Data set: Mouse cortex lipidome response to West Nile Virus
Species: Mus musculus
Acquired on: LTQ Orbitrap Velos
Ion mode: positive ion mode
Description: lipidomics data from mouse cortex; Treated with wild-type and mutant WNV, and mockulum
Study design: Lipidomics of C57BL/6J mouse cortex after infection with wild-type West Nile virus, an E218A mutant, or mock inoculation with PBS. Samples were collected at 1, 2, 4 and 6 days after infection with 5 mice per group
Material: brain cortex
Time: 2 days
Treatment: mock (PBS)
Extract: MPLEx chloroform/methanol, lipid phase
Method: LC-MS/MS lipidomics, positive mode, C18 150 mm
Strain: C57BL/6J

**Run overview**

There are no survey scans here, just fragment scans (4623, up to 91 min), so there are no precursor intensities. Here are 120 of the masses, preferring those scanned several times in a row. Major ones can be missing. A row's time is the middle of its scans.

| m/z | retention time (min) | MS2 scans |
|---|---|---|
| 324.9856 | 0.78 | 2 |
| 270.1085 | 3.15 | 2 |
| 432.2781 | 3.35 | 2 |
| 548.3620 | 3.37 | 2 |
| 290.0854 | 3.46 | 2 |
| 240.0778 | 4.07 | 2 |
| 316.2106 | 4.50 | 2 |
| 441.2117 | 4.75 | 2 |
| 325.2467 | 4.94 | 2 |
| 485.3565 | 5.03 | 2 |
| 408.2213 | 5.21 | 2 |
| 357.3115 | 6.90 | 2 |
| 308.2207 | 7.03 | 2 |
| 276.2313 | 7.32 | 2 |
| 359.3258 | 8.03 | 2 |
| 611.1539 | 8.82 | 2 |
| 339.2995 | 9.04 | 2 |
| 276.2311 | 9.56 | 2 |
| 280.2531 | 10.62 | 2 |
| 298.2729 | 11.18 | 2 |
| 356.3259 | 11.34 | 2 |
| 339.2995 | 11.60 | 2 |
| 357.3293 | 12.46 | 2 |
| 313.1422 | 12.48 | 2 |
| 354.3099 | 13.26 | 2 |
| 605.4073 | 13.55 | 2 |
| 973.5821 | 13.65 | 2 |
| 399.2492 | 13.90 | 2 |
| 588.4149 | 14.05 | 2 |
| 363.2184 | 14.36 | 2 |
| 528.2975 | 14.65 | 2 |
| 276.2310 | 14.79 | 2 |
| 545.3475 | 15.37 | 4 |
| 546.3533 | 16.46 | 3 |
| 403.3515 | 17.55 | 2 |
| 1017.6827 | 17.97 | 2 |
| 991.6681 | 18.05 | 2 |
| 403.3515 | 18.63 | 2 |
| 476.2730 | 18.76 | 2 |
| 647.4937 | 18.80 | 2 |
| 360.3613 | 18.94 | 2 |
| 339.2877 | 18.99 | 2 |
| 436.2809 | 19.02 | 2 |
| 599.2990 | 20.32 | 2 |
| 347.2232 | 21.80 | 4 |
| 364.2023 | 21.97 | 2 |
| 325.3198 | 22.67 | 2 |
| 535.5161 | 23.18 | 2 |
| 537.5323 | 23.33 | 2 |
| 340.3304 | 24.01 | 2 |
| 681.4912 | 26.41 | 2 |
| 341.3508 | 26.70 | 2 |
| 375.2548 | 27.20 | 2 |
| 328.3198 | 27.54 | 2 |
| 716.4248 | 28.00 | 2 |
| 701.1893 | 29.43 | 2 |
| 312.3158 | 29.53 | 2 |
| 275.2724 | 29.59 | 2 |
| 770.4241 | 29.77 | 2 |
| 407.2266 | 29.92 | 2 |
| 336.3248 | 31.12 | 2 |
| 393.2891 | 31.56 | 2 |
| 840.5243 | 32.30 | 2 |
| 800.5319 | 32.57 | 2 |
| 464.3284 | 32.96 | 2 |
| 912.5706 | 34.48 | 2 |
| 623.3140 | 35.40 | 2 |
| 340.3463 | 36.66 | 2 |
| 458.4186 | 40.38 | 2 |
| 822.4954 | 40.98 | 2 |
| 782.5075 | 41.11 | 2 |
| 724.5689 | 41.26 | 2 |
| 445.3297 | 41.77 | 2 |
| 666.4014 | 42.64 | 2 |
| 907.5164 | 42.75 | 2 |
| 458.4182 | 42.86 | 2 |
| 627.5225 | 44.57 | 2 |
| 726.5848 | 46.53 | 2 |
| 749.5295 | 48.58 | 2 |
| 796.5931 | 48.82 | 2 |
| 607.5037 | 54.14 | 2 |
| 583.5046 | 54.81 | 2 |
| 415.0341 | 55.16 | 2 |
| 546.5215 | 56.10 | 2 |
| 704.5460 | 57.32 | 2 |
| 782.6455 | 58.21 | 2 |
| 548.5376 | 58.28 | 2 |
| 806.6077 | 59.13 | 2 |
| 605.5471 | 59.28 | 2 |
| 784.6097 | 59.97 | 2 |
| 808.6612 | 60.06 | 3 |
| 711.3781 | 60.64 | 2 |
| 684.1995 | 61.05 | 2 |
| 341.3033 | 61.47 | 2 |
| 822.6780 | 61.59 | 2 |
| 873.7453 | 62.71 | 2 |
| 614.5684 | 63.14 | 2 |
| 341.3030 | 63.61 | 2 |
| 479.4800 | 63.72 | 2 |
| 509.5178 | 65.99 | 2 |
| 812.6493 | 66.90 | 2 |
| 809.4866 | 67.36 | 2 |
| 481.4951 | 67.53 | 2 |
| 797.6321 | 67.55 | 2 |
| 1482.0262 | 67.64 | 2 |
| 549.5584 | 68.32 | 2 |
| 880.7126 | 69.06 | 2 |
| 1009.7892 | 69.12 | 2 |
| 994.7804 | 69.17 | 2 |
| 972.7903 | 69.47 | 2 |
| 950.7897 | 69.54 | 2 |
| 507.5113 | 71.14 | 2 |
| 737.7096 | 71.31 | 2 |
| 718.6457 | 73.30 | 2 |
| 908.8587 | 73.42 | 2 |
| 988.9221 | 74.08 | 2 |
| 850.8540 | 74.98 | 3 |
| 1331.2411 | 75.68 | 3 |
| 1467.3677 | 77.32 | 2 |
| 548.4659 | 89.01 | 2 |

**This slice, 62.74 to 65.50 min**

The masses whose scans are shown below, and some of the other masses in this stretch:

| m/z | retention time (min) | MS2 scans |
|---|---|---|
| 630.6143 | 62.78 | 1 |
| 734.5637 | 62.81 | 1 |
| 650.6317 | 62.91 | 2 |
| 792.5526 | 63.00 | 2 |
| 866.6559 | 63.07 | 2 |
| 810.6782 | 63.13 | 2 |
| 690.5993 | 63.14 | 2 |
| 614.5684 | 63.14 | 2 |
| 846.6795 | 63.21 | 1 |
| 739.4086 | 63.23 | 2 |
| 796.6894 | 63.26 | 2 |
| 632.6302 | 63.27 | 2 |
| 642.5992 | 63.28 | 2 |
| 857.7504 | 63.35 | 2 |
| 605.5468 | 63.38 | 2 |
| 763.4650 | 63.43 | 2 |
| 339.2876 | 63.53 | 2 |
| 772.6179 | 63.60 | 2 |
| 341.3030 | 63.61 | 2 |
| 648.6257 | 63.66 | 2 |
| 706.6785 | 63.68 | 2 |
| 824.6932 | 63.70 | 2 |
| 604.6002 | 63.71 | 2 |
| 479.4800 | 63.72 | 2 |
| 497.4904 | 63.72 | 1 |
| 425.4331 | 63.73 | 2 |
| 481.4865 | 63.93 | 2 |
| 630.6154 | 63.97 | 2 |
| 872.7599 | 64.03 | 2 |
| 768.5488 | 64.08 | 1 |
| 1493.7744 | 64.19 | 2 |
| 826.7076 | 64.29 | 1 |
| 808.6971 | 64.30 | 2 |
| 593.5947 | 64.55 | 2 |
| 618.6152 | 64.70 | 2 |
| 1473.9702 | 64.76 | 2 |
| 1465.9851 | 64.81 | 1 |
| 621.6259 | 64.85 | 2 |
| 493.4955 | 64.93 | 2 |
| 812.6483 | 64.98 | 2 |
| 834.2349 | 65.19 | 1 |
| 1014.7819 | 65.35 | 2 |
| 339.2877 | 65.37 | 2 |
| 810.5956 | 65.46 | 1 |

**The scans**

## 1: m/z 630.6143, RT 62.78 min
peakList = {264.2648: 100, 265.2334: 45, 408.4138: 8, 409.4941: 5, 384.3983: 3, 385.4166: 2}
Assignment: Best ion formula, uncertain: C42H80NO2+.

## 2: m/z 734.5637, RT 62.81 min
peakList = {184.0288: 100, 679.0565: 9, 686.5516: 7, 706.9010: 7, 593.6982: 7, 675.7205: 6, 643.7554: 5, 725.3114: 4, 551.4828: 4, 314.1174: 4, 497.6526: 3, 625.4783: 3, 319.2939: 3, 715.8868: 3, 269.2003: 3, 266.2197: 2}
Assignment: Best ion formula, uncertain: C40H81NO8P+. Estimated probability 0.70. Class: Glycerophospholipids.
Peak assignments: 184.0288 C8H9O3P+• | 551.4828 C38H63O2+

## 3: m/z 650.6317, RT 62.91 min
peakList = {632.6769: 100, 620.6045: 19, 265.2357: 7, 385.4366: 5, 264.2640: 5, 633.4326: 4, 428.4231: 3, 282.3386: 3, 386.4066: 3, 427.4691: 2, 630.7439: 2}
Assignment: Likely inorganic or metal-containing ion. This scan alone may not settle the call. Estimated probability 0.78.

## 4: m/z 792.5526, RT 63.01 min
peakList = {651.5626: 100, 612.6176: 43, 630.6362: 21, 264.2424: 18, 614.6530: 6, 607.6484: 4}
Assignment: The ion is C45H79NO8P+. Estimated probability 0.97. Class: Glycerophospholipids. This scan alone may not settle the call.

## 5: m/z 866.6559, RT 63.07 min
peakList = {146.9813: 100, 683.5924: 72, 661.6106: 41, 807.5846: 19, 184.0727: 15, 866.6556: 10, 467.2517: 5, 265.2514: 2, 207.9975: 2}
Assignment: Likely the lipid PC 40:1 (C48H94NO8P, [M+Na]+). This scan alone may not settle the call. Estimated probability 0.71.
Peak assignments: 146.9813 C2H5NaO4P+ | 467.2517 C23H41NaO6P+ | 683.5924 C43H80NaO4+ | 807.5846 C45H85NaO8P+ loss of C3H9N | 866.6556 C48H94NNaO8P+ precursor

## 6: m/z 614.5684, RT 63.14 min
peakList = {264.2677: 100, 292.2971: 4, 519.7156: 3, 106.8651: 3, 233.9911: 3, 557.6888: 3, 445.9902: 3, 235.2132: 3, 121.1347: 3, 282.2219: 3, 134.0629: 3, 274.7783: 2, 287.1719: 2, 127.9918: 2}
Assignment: Best ion formula, uncertain: C37H76NO5+. Estimated probability 0.55.
Peak assignments: 264.2677 C18H34N+

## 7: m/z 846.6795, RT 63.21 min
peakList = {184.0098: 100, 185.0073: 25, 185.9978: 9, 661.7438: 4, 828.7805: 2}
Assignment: Best ion formula, uncertain: C48H95NO8P+. What was isolated is the M+2 isotope of that ion.

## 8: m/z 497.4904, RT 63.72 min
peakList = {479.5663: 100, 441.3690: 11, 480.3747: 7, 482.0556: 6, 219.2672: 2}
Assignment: Best ion formula, uncertain: C32H65O3+. This scan alone may not settle the call. Some main peaks are unassigned, so the spectrum may be mixed.

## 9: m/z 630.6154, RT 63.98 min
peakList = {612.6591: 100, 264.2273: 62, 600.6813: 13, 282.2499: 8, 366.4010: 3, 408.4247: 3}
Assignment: The ion is C42H80NO2+. This scan alone may not settle the call. Some main peaks are unassigned, so the spectrum may be mixed.

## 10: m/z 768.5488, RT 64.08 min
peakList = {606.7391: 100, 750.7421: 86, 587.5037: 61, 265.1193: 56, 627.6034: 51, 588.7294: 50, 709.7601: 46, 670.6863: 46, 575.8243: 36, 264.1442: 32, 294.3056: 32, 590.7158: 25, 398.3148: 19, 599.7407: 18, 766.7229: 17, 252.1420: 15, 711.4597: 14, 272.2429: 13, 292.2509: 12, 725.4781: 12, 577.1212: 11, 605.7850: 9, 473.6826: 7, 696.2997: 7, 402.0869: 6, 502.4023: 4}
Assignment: Best ion formula, uncertain: C43H79NO8P+.

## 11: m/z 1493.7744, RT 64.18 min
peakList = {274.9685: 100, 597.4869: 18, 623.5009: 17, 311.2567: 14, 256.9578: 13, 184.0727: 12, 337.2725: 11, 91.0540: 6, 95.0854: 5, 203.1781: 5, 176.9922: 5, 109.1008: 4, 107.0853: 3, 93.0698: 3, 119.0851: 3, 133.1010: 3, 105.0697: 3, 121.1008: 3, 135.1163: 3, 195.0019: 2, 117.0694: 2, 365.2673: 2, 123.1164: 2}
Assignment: By mass alone: 95.0854 C7H11+, 91.0540 C7H7+. No confident formula. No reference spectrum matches.

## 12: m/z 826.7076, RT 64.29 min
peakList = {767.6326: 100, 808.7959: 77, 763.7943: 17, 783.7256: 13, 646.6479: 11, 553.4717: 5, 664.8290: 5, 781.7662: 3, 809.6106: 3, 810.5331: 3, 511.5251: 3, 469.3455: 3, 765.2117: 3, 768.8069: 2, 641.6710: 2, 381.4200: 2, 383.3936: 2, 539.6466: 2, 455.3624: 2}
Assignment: Best ion formula, uncertain: C49H96NO8+. Another ion of the same compound would help confirm this.

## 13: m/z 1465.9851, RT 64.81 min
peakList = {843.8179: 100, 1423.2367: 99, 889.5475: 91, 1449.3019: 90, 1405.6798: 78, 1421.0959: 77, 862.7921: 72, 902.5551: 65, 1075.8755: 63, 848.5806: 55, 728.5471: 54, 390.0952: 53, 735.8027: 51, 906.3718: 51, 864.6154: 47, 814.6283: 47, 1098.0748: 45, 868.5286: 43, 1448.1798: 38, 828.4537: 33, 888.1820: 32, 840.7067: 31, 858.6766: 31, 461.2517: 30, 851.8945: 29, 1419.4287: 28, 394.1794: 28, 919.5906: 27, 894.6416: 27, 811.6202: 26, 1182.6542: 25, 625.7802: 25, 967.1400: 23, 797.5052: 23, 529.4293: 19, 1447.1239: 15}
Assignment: Best ion formula, uncertain: C81H144NO17P2+. What was isolated is the M+1 isotope of that ion.

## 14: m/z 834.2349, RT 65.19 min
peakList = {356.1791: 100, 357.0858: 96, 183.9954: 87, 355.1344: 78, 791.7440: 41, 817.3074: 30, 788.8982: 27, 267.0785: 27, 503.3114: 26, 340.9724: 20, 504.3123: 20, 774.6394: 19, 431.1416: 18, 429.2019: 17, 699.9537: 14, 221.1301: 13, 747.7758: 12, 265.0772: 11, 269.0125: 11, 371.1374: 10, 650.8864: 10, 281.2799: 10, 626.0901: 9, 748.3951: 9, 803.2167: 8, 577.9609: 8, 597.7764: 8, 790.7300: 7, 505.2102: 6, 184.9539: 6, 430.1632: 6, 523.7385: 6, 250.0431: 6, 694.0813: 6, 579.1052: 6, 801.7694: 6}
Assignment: Likely siloxane background ion. This scan alone may not settle the call. Estimated probability 0.93.

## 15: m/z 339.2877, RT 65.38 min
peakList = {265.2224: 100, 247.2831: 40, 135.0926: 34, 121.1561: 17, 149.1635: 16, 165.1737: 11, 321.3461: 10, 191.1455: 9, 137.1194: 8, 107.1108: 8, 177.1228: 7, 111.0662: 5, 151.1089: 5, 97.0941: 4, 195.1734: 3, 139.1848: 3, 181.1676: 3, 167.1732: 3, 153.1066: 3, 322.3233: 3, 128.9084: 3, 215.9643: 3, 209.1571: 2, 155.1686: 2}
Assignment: The ion is C21H39O3+. This scan alone may not settle the call. Some main peaks are unassigned, so the spectrum may be mixed.

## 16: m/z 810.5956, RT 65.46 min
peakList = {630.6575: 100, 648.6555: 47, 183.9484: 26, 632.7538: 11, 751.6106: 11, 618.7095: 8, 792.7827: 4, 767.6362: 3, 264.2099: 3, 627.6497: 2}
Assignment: Best ion formula, uncertain: C46H85NO8P+.

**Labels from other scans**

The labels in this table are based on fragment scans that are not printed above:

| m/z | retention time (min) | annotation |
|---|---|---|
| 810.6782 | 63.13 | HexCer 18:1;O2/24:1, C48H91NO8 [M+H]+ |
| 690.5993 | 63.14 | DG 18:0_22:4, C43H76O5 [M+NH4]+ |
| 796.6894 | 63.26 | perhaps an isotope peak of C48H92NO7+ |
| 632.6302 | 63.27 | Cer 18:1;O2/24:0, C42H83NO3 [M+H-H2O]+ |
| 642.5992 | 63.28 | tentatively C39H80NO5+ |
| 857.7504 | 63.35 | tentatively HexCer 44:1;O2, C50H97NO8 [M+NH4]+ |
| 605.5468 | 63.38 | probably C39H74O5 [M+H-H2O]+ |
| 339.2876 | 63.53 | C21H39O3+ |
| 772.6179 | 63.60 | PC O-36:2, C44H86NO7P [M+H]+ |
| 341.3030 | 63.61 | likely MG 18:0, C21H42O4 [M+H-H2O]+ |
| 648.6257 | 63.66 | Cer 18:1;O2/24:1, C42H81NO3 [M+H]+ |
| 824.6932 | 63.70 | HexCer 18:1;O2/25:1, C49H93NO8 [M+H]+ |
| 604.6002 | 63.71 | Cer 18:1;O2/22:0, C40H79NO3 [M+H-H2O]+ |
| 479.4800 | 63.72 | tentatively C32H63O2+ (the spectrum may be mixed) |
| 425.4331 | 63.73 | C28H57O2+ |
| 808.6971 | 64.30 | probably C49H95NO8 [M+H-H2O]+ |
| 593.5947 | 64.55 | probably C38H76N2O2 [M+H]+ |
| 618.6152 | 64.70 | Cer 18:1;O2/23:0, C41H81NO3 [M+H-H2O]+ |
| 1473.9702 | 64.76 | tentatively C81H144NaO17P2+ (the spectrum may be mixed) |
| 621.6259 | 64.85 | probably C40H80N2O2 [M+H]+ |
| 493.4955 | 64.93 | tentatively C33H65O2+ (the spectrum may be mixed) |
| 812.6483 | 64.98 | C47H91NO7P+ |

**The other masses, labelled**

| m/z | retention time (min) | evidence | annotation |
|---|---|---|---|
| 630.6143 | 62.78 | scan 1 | tentatively C42H80NO2+ |
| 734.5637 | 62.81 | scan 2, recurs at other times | tentatively C40H81NO8P+ (perhaps background, or a peak's tail) |
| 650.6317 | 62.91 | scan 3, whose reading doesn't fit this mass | no label |
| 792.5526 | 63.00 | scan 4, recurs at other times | probably C45H79NO8P+ (perhaps background, or a peak's tail) |
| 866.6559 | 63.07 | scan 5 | likely PC 40:1, C48H94NO8P [M+Na]+ |
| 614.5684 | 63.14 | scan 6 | tentatively C37H76NO5+ |
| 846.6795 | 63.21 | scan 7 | perhaps an isotope peak of C48H95NO8P+ |
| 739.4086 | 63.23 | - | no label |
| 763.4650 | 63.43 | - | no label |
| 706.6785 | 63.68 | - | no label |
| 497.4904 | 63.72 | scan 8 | tentatively C32H65O3+ (the spectrum may be mixed) |
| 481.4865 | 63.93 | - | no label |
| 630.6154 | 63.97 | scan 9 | probably C42H80NO2+ (the spectrum may be mixed) |
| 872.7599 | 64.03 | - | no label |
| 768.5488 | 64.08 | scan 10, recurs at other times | tentatively C43H79NO8P+ (perhaps background, or a peak's tail) |
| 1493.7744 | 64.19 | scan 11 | no label |
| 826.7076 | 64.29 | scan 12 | tentatively C49H96NO8+ |
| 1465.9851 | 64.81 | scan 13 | perhaps an isotope peak of C81H144NO17P2+ |
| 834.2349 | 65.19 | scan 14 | probably a siloxane background ion |
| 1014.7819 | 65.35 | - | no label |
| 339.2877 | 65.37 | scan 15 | probably C21H39O3+ (the spectrum may be mixed) |
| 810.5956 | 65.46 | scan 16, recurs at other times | tentatively C46H85NO8P+ (perhaps background, or a peak's tail) |